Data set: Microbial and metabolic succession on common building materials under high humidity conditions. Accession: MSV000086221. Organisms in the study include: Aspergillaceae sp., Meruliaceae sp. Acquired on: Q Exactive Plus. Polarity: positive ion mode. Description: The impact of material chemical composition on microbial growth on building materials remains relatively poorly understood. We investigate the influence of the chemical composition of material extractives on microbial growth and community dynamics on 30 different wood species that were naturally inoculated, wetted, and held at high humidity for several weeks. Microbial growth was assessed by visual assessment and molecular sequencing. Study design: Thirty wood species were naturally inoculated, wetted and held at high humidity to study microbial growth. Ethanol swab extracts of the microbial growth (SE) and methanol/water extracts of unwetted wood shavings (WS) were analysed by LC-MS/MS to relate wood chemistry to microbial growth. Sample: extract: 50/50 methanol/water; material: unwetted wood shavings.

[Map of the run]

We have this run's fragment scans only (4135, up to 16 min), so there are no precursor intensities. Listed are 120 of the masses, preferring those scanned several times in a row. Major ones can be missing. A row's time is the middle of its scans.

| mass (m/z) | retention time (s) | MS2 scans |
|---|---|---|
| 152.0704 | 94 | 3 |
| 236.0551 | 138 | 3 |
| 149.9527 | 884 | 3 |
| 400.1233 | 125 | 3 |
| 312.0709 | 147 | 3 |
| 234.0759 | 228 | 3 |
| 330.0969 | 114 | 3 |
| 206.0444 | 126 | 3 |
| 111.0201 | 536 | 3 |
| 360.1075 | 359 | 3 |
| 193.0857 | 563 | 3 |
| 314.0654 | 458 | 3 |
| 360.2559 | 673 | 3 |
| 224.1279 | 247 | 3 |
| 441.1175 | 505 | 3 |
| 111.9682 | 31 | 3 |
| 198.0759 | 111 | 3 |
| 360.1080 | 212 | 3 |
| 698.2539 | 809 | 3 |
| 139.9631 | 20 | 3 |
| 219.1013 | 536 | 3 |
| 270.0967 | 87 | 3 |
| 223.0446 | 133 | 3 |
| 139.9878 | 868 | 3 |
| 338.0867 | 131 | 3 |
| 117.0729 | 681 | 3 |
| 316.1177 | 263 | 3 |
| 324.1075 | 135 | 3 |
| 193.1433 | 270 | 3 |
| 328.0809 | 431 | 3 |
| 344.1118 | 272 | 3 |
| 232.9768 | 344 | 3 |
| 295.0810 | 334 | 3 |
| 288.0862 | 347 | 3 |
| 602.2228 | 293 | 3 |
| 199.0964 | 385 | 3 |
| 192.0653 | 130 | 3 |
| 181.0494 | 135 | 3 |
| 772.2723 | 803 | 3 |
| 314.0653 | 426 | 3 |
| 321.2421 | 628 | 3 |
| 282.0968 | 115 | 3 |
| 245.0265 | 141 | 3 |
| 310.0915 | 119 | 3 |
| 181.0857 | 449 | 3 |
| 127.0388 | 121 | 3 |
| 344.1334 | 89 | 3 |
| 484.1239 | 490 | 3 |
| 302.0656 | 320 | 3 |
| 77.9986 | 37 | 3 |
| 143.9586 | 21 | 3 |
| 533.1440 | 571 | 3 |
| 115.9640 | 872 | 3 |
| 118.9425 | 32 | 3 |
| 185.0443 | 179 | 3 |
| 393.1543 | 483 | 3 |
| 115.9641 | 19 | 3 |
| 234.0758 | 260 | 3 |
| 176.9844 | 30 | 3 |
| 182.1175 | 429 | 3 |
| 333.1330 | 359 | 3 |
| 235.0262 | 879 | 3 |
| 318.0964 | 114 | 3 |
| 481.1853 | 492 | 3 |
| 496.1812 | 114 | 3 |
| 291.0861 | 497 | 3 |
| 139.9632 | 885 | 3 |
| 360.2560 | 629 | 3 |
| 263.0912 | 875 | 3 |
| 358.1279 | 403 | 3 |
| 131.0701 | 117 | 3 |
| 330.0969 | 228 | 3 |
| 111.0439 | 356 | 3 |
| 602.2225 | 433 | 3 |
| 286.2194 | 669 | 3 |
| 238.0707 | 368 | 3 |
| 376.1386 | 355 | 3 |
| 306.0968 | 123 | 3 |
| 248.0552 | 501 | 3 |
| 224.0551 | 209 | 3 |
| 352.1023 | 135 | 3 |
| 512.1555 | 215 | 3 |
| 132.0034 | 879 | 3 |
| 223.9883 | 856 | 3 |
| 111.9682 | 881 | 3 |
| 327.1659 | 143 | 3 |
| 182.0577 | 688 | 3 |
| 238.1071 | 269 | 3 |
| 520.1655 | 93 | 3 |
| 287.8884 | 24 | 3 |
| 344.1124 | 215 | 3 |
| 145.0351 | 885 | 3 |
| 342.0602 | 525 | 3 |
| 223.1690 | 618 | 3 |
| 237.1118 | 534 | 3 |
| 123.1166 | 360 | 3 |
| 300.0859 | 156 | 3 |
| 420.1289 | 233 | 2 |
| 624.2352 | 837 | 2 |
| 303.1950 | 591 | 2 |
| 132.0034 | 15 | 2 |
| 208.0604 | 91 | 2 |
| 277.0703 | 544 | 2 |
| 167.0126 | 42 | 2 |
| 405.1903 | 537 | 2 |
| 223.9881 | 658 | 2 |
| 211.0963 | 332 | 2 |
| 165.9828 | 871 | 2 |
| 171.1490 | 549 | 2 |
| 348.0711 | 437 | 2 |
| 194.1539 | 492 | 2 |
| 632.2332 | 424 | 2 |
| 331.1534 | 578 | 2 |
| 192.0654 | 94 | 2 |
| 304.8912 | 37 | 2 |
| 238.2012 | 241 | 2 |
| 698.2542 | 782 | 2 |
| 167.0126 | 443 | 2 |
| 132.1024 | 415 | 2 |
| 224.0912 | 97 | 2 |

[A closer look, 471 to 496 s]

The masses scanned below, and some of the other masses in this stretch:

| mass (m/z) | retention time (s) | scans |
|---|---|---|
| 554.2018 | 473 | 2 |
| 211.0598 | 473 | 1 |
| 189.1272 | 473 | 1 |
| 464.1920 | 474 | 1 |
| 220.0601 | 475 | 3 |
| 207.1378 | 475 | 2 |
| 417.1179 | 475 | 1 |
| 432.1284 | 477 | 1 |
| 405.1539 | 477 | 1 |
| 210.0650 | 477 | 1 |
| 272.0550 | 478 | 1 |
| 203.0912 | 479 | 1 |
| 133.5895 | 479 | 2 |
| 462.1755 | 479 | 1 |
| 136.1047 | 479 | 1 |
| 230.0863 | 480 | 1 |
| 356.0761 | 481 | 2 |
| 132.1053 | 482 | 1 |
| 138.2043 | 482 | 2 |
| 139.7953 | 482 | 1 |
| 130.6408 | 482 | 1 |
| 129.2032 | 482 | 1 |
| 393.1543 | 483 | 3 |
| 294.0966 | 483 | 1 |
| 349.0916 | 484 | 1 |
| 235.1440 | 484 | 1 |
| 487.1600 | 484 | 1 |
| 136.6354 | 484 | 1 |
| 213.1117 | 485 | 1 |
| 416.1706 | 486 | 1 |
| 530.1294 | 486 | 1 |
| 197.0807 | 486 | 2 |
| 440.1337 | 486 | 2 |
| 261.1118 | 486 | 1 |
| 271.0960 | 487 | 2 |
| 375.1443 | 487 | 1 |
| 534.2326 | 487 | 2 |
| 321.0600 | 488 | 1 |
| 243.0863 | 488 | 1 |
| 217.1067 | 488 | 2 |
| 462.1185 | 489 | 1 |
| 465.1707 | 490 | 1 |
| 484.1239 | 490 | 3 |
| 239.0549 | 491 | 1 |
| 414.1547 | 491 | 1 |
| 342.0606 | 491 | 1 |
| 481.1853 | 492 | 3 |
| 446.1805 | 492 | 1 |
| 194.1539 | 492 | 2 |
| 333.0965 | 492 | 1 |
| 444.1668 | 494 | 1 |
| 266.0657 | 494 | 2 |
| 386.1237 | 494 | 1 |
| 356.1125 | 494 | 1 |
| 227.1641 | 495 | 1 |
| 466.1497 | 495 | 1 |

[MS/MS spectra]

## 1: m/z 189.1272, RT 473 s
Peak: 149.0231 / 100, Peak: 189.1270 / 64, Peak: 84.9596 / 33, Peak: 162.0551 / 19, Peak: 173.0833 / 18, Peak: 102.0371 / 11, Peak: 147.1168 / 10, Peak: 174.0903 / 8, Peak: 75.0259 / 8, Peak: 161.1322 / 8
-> The ion is C13H17O+. A better scan would help confirm this. Much of the strong signal is not assigned to this ion.

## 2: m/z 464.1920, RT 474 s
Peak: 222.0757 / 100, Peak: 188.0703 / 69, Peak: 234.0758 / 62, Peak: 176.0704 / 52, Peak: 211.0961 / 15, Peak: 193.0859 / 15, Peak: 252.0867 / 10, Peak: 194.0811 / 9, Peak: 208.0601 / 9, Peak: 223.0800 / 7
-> Formula candidates: C23H30NO9+ 0.73. If right, neutral C23H26O9, [M+NH4]+. If C23H30NO9+: fragment formulas: 252.0867 C12H14NO5+, 234.0758 C12H12NO4+, 222.0757 C11H12NO4+, 211.0961 C11H15O4+, 208.0601 C10H10NO4+, 194.0811 C10H12NO3+, 193.0859 C11H13O3+, 188.0703 C11H10NO2+, 176.0704 C10H10NO2+.

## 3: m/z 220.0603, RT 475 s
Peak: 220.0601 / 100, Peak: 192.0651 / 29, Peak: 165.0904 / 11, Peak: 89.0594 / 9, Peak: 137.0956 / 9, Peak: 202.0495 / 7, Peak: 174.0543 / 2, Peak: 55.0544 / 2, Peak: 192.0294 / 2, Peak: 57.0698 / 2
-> C11H10NO4+; most likely C11H9NO4 as [M+H]+. No structure assigned. (p = 0.91).
Chance of each structure for C11H9NO4 [M+H]+: 4-hydroxy-8-methoxyquinoline-2-carboxylic acid, COc1cccc2c(O)cc(C(=O)O)nc12 (0.24); COc1cc(C(=O)O)nc2c(O)cccc12 (0.06); 6-Methoxykynurenic acid, COc1ccc2[nH]c(C(=O)O)cc(=O)c2c1 (0.06); 7-Methoxy-4-oxo-1,4-dihydroquinoline-2-carboxylic acid, COc1ccc2c(=O)cc(C(=O)O)[nH]c2c1 (0.03); not listed (0.61)
Peak assignments: 174.0543 C10H8NO2+ (loss of CH2O2); 192.0294 C9H6NO4+ (loss of C2H4); 192.0651 C10H10NO3+ (loss of CO); 202.0495 C11H8NO3+ (loss of H2O); 220.0601 precursor

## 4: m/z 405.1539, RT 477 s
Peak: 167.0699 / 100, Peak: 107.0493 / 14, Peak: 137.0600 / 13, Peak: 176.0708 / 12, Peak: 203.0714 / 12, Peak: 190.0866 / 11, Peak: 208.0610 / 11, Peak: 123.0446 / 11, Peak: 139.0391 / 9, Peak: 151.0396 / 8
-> The ion is C21H25O8+. (p = 0.92).
Peak assignments: 107.0493 C7H7O+; 123.0446 C7H7O2+; 137.0600 C8H9O2+; 139.0391 C7H7O3+; 151.0396 C8H7O3+; 167.0699 C9H11O3+

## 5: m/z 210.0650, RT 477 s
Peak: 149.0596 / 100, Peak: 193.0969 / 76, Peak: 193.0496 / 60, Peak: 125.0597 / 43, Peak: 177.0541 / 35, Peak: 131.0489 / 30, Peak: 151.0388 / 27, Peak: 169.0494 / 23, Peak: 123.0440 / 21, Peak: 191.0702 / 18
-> No annotation.

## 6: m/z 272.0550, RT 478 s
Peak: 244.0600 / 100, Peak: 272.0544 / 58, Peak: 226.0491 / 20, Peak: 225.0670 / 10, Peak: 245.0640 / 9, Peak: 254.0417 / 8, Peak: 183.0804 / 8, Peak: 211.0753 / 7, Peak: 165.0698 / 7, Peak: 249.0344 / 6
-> C14H10NO5+; most likely C14H9NO5 as [M+H]+. No structure assigned. (p = 0.86).
Peak assignments: 165.0698 C13H9+; 226.0491 C13H8NO3+ (loss of CH2O2); 244.0600 C13H10NO4+ (loss of CO); 272.0544 precursor

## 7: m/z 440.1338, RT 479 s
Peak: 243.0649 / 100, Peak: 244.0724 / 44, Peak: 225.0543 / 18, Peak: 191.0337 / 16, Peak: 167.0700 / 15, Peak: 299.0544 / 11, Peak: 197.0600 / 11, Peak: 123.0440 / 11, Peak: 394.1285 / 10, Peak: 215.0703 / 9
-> C23H22NO8+; most likely C23H21NO8 as [M+H]+. No structure assigned. (p = 0.85).
Peak assignments: 123.0440 C7H7O2+; 167.0700 C9H11O3+; 191.0337 C10H7O4+; 197.0600 C13H9O2+; 215.0703 C13H11O3+; 225.0543 C14H9O3+; 243.0649 C14H11O4+; 244.0724 C14H12O4+•; 299.0544 C16H11O6+; 394.1285 C22H20NO6+ (loss of CH2O2)

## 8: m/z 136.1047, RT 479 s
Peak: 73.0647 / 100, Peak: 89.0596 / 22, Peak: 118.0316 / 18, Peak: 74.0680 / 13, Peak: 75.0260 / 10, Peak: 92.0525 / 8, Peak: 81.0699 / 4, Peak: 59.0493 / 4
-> [M+H]+ of C6H14O3, probably 2-(2-Ethoxyethoxy)ethanol, CCOCCOCCO. (p = 0.76) Likely class: Organooxygen compounds. The selected precursor is its M+1 isotope peak.

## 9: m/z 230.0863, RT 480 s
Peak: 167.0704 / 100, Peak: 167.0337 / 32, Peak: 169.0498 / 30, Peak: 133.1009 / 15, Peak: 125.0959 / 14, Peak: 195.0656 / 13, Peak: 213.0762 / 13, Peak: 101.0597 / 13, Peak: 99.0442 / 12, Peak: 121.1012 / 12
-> By mass alone: 133.1009 C10H13+, 125.0959 C8H13O+, 121.1012 C9H13+, 101.0597 C5H9O2+, 99.0442 C5H7O2+.

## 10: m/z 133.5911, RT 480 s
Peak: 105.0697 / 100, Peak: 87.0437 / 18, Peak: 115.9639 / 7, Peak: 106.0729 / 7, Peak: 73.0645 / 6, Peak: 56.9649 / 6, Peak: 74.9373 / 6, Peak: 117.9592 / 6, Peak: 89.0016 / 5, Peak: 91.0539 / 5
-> Unknown.

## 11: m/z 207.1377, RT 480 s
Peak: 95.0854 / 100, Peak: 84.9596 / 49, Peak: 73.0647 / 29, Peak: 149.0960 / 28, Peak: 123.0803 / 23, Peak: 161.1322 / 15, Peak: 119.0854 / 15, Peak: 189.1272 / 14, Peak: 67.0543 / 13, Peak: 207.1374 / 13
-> The ion is C13H19O2+. (p = 1.00).
Chance of each structure for C13H18O2 [M+H]+: 4-Oxo-b-ionone, CC(=O)C=CC1=C(C)C(=O)CCC1(C)C (0.08); 3,5,5-trimethyl-4-[(E)-3-oxobut-1-enyl]cyclohex-2-en-1-one, CC(=O)C=CC1C(C)=CC(=O)CC1(C)C (0.05); not listed (0.87)
Peak assignments: 67.0543 C5H7+; 73.0647 C4H9O+; 95.0854 C7H11+; 119.0854 C9H11+ (loss of C4H8O2); 123.0803 C8H11O+ (loss of C5H8O); 149.0960 C10H13O+ (loss of C3H6O); 161.1322 C12H17+ (loss of CH2O2); 189.1272 C13H17O+ (loss of H2O); 207.1374 precursor

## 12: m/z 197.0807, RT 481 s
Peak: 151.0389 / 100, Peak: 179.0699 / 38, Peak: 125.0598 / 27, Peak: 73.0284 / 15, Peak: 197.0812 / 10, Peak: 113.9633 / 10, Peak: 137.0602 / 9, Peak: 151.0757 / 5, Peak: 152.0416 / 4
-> The ion is C10H13O4+. (p = 1.00).
Peak assignments: 73.0284 C3H5O2+; 125.0598 C7H9O2+ (loss of C3H4O2); 137.0602 C8H9O2+ (loss of C2H4O2); 151.0389 C8H7O3+ (loss of C2H6O); 151.0757 C9H11O2+ (loss of CH2O2); 179.0699 C10H11O3+ (loss of H2O); 197.0812 precursor

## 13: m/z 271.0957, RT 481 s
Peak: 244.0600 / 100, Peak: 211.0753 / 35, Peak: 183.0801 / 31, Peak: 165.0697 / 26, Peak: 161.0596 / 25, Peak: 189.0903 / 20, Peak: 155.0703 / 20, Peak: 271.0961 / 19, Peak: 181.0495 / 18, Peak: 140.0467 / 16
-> Best ion formula, uncertain: C16H15O4+. (p = 0.77).
Peak assignments: 140.0467 C7H8O3+•; 155.0703 C8H11O3+; 161.0596 C10H9O2+; 165.0697 C13H9+; 181.0495 C9H9O4+ (loss of C7H6); 183.0801 C13H11O+ (loss of C3H4O3); 189.0903 C12H13O2+ (loss of C4H2O2); 211.0753 C14H11O2+ (loss of C2H4O2); 271.0961 precursor

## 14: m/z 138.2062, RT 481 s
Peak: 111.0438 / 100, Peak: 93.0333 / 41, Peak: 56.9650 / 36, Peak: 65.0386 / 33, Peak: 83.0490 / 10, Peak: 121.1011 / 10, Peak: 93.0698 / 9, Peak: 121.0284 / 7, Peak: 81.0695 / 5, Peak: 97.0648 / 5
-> No confident match or formula.

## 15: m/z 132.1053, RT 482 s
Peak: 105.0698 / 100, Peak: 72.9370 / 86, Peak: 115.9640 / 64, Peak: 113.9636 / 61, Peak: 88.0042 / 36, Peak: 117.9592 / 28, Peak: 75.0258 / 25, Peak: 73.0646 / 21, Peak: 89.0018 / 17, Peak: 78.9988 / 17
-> Unassigned.

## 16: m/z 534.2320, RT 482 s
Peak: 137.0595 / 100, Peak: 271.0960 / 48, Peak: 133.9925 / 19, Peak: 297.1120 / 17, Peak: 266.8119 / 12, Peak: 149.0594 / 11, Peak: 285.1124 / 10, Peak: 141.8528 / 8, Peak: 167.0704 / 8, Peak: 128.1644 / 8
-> C27H36NO10+; most likely C27H32O10 as [M+NH4]+. No structure assigned. (p = 0.94). Likely class: Dibenzylbutane lignans.
Chance of each structure for C27H32O10 [M+NH4]+: COc1cc(C(O)C(CO)Oc2ccc(C(O)C(CO)c3ccc(O)c(OC)c3)cc2OC)ccc1O (0.44); COc1cc(C(O)C(CO)Oc2ccc(C(O)C(CO)Oc3ccccc3OC)cc2OC)ccc1O (0.06); not listed (0.50)
Peak assignments: 137.0595 C8H9O2+; 149.0594 C9H9O2+; 167.0704 C9H11O3+; 271.0960 C16H15O4+; 285.1124 C17H17O4+; 297.1120 C18H17O4+

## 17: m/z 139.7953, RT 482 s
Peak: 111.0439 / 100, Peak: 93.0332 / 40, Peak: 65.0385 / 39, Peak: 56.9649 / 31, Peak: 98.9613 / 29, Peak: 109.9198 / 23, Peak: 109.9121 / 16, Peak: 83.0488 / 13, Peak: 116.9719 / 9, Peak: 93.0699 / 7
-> Not annotated.

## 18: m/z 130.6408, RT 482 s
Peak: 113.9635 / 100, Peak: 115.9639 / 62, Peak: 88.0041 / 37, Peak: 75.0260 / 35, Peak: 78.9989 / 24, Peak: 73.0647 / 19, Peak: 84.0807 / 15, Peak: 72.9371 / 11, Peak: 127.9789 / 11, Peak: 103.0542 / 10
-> No confident match or formula.

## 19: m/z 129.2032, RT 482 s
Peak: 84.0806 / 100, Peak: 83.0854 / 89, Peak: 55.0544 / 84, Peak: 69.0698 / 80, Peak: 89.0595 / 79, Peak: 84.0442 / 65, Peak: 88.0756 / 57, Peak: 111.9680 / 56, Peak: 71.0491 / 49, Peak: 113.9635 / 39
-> No annotation.

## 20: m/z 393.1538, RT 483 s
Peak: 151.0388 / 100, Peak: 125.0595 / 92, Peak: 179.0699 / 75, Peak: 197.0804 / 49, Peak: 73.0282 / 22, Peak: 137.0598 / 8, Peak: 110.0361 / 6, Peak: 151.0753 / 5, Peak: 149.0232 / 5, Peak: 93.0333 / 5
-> The ion is C20H25O8+. (p = 1.00).
Peak assignments: 73.0282 C3H5O2+; 93.0333 C6H5O+; 125.0595 C7H9O2+; 137.0598 C8H9O2+; 149.0232 C8H5O3+; 151.0388 C8H7O3+; 151.0753 C9H11O2+; 179.0699 C10H11O3+; 197.0804 C10H13O4+

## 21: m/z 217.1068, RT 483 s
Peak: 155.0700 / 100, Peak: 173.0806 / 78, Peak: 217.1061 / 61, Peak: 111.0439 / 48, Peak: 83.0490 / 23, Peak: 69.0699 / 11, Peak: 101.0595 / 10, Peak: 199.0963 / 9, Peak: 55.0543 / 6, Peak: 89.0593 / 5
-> The ion is C10H17O5+. (p = 0.99).
Peak assignments: 55.0543 C4H7+; 69.0699 C5H9+; 83.0490 C5H7O+; 89.0593 C4H9O2+; 101.0595 C5H9O2+; 111.0439 C6H7O2+; 155.0700 C8H11O3+ (loss of C2H6O2); 173.0806 C8H13O4+ (loss of C2H4O); 199.0963 C10H15O4+ (loss of H2O); 217.1061 precursor

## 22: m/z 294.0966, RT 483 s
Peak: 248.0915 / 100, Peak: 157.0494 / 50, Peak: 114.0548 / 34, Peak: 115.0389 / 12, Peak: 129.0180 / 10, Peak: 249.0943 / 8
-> C14H16NO6+; most likely C14H15NO6 as [M+H]+. No structure assigned. (p = 0.86).
Peak assignments: 114.0548 C5H8NO2+; 115.0389 C5H7O3+; 129.0180 C5H5O4+; 157.0494 C7H9O4+; 248.0915 C13H14NO4+ (loss of CH2O2)

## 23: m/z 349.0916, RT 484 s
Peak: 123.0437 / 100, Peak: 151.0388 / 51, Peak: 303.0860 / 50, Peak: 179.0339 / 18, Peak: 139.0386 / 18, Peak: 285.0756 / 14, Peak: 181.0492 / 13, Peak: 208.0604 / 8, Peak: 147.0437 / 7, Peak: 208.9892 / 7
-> C17H17O8+; most likely C17H16O8 as [M+H]+. No structure assigned. (p = 0.96). Likely class: Flavonoids.
Chance of each structure for C17H16O8 [M+H]+: O=C(O)Cc1c(O)cc(O)c2c1OC(c1ccc(O)c(O)c1)C(O)C2 (0.35); O=C(O)Cc1c(O)cc2c(c1O)CC(O)C(c1ccc(O)c(O)c1)O2 (0.08); not listed (0.57)
Peak assignments: 123.0437 C7H7O2+; 139.0386 C7H7O3+; 147.0437 C9H7O2+; 151.0388 C8H7O3+; 179.0339 C9H7O4+; 181.0492 C9H9O4+; 285.0756 C16H13O5+ (loss of CH2O2 + H2O); 303.0860 C16H15O6+ (loss of CH2O2)

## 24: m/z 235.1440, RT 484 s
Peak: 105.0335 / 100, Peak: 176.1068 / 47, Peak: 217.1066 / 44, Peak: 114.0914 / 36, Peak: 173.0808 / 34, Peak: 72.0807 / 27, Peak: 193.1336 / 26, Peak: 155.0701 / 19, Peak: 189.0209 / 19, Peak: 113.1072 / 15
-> C13H19N2O2+; most likely C13H18N2O2 as [M+H]+. No structure assigned. (p = 1.00).
Chance of each structure for C13H18N2O2 [M+H]+: CC(=O)NCCCCNC(=O)c1ccccc1 (in silico) (0.16); not listed (0.84)
Peak assignments: 72.0807 C4H10N+; 105.0335 C7H5O+; 113.1072 C6H13N2+; 114.0914 C6H12NO+; 176.1068 C11H14NO+ (loss of C2H5NO); 193.1336 C11H17N2O+ (loss of C2H2O)

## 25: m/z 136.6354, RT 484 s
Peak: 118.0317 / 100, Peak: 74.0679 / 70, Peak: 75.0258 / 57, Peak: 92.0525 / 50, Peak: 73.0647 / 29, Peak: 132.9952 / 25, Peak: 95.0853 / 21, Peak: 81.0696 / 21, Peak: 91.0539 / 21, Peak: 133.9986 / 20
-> Unknown.

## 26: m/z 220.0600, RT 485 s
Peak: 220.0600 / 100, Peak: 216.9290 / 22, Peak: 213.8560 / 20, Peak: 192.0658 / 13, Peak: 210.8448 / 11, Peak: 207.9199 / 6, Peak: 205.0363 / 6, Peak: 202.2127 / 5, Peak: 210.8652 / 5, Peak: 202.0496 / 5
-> The ion is C11H10NO4+. A better scan would help confirm this.

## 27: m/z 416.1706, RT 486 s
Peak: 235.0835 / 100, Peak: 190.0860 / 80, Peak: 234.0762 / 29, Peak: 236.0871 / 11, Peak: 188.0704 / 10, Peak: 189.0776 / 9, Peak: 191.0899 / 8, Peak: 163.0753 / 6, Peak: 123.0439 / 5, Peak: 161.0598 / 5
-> C22H26NO7+; most likely C22H25NO7 as [M+H]+. No structure assigned. (p = 0.75).
Peak assignments: 123.0439 C7H7O2+; 161.0598 C10H9O2+; 163.0753 C10H11O2+; 188.0704 C11H10NO2+; 190.0860 C11H12NO2+; 234.0762 C12H12NO4+; 235.0835 C12H13NO4+•

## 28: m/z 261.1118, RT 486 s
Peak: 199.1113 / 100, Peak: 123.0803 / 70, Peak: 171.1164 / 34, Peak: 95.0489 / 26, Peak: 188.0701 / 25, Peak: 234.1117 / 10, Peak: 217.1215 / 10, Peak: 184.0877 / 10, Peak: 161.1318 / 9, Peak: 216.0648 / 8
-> The ion is C15H17O4+. (p = 0.99).
Peak assignments: 95.0489 C6H7O+; 123.0803 C8H11O+; 161.1318 C12H17+ (loss of C3O4); 171.1164 C13H15+ (loss of C2H2O4); 199.1113 C14H15O+ (loss of CH2O3); 217.1215 C14H17O2+ (loss of CO2)

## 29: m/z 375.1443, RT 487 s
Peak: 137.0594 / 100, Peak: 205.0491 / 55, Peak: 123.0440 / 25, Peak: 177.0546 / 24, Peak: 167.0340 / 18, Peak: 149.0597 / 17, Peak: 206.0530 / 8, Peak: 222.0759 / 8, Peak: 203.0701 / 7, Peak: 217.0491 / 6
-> C20H23O7+; most likely C20H22O7 as [M+H]+. No structure assigned. (p = 0.93).
Peak assignments: 123.0440 C7H7O2+; 137.0594 C8H9O2+; 149.0597 C9H9O2+; 167.0340 C8H7O4+; 177.0546 C10H9O3+; 203.0701 C12H11O3+; 205.0491 C11H9O4+; 217.0491 C12H9O4+

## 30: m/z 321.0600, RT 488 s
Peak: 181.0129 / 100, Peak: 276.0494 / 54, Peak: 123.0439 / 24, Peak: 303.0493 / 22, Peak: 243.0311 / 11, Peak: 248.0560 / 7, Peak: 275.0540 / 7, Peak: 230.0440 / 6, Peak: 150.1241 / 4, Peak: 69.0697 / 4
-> The ion is C15H13O8+. (p = 0.94).
Chance of each structure for C15H12O8 [M+H]+: Amaronol A, O=C1c2c(O)cc(O)cc2OC1(O)Cc1cc(O)c(O)c(O)c1 (0.28); not listed (0.72)
Peak assignments: 123.0439 C7H7O2+; 181.0129 C8H5O5+; 275.0540 C14H11O6+ (loss of CH2O2); 303.0493 C15H11O7+ (loss of H2O)

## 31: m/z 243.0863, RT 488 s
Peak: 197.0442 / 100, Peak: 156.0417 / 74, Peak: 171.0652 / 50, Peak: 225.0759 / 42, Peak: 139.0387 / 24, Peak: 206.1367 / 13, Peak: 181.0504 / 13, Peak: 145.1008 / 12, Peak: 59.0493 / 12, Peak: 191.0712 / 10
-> C11H15O6+; most likely C11H14O6 as [M+H]+. No structure assigned. (p = 0.96).
Peak assignments: 59.0493 C3H7O+; 139.0387 C7H7O3+; 156.0417 C7H8O4+•; 171.0652 C8H11O4+ (loss of C3H4O2); 197.0442 C9H9O5+ (loss of C2H6O); 225.0759 C11H13O5+ (loss of H2O)

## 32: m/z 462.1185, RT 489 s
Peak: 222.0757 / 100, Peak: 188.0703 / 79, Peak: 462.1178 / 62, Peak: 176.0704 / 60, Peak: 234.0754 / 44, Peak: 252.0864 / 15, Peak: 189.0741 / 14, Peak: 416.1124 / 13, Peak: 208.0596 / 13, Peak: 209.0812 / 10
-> Formula candidates: C17H24N3O10S+ 0.35. Losses from the precursor: CH2O2 to 416.1124.

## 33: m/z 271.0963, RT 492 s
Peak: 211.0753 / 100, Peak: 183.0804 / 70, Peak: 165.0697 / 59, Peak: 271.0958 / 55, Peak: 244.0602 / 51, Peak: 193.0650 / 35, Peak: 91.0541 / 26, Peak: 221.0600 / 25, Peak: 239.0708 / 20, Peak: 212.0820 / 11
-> The ion is C16H15O4+. (p = 1.00).
Peak assignments: 91.0541 C7H7+; 165.0697 C13H9+; 183.0804 C13H11O+ (loss of C3H4O3); 193.0650 C14H9O+ (loss of C2H6O3); 211.0753 C14H11O2+ (loss of C2H4O2); 212.0820 C14H12O2+•; 221.0600 C15H9O2+; 239.0708 C15H11O3+ (loss of CH4O); 271.0958 precursor

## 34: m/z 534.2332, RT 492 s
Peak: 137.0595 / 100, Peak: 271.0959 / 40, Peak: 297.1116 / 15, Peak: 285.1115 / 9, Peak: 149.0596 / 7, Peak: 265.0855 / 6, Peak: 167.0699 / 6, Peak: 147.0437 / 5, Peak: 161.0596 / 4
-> C27H36NO10+; most likely C27H32O10 as [M+NH4]+. No structure assigned. (p = 0.98). Likely class: Dibenzylbutane lignans.
Chance of each structure for C27H32O10 [M+NH4]+: COc1cc(C(O)C(CO)Oc2ccc(C(O)C(CO)c3ccc(O)c(OC)c3)cc2OC)ccc1O (0.44); COc1cc(C(O)C(CO)Oc2ccc(C(O)C(CO)Oc3ccccc3OC)cc2OC)ccc1O (0.06); not listed (0.50)
Peak assignments: 137.0595 C8H9O2+; 147.0437 C9H7O2+; 149.0596 C9H9O2+; 161.0596 C10H9O2+; 167.0699 C9H11O3+; 265.0855 C17H13O3+; 271.0959 C16H15O4+; 285.1115 C17H17O4+; 297.1116 C18H17O4+

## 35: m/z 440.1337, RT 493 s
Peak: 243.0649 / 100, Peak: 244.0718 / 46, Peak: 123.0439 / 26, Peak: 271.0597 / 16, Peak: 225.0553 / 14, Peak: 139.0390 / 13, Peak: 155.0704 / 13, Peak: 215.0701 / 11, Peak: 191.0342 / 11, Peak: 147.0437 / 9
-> The ion is C23H22NO8+. (p = 0.91).
Peak assignments: 123.0439 C7H7O2+; 139.0390 C7H7O3+; 147.0437 C9H7O2+; 155.0704 C8H11O3+; 191.0342 C10H7O4+; 215.0701 C13H11O3+; 225.0553 C14H9O3+; 243.0649 C14H11O4+; 244.0718 C14H12O4+•; 271.0597 C15H11O5+

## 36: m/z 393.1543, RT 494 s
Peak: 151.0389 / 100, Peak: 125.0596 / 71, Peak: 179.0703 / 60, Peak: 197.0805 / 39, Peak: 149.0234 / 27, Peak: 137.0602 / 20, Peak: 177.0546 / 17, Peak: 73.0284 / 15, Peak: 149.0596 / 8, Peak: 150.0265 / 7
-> The ion is C20H25O8+. (p = 1.00). Likely class: Organooxygen compounds.
Peak assignments: 73.0284 C3H5O2+; 125.0596 C7H9O2+; 137.0602 C8H9O2+; 149.0234 C8H5O3+; 149.0596 C9H9O2+; 151.0389 C8H7O3+; 177.0546 C10H9O3+; 179.0703 C10H11O3+; 197.0805 C10H13O4+

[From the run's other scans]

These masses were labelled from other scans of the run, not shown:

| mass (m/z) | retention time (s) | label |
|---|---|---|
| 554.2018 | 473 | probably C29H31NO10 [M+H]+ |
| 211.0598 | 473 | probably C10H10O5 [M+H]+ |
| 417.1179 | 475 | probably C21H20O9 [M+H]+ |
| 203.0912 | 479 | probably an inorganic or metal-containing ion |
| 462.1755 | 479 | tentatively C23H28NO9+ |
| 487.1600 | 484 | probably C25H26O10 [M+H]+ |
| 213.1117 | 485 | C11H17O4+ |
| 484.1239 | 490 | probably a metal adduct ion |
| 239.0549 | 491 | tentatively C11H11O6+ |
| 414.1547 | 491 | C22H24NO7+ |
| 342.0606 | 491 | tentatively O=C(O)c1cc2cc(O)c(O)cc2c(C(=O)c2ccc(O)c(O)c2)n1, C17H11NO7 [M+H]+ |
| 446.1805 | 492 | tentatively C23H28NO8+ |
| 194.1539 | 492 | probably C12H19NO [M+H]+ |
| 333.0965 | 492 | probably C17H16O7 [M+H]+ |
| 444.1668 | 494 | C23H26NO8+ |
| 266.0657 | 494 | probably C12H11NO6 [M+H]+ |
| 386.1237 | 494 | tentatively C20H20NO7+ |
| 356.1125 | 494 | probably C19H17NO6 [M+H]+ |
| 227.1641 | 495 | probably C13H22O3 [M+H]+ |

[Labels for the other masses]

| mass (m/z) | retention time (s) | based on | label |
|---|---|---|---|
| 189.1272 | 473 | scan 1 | probably C13H17O+ (the spectrum may be mixed) |
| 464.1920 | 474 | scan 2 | no label |
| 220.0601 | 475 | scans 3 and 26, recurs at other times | probably C11H9NO4 [M+H]+ (perhaps background, or a peak's tail) |
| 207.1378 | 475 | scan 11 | C13H19O2+ |
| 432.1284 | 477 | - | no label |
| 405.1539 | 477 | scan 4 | C21H25O8+ |
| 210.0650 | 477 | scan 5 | no label |
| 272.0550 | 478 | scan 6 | probably C14H9NO5 [M+H]+ |
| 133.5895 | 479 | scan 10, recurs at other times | no label (perhaps background, or a peak's tail) |
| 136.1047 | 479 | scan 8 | perhaps an isotope peak of C6H15O3+ |
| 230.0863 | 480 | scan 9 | no label |
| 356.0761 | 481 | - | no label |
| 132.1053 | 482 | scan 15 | no label |
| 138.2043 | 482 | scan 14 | no label |
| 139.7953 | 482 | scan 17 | no label |
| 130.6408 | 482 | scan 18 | no label |
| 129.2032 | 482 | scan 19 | no label |
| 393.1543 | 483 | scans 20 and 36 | C20H25O8+ |
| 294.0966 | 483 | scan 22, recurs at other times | probably C14H15NO6 [M+H]+ (perhaps background, or a peak's tail) |
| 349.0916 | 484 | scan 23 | probably C17H16O8 [M+H]+ |
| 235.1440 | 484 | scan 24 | probably C13H18N2O2 [M+H]+ |
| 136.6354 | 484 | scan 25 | no label |
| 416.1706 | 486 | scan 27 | probably C22H25NO7 [M+H]+ |
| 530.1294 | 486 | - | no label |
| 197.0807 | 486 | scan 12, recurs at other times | C10H13O4+ (perhaps background, or a peak's tail) |
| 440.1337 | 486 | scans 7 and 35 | probably C23H21NO8 [M+H]+ |
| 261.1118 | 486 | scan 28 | C15H17O4+ |
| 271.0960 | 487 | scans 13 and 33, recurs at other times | tentatively C16H15O4+ (perhaps background, or a peak's tail) |
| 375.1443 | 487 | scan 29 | probably C20H22O7 [M+H]+ |
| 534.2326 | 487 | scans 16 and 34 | probably C27H32O10 [M+NH4]+ |
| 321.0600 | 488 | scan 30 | C15H13O8+ |
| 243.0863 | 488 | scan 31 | probably C11H14O6 [M+H]+ |
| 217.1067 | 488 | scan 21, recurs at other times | C10H17O5+ (perhaps background, or a peak's tail) |
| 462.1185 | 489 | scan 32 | no label |
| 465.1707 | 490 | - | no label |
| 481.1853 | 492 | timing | probably [M+H-2H2O]+ of the molecule that gives 534.2326 (C27H32O10) |
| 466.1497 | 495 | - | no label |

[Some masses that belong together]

- At 487 s, 2 masses probably come from one molecule, C27H32O10: 534.2326 [M+NH4]+ and 481.1853 [M+H-2H2O]+.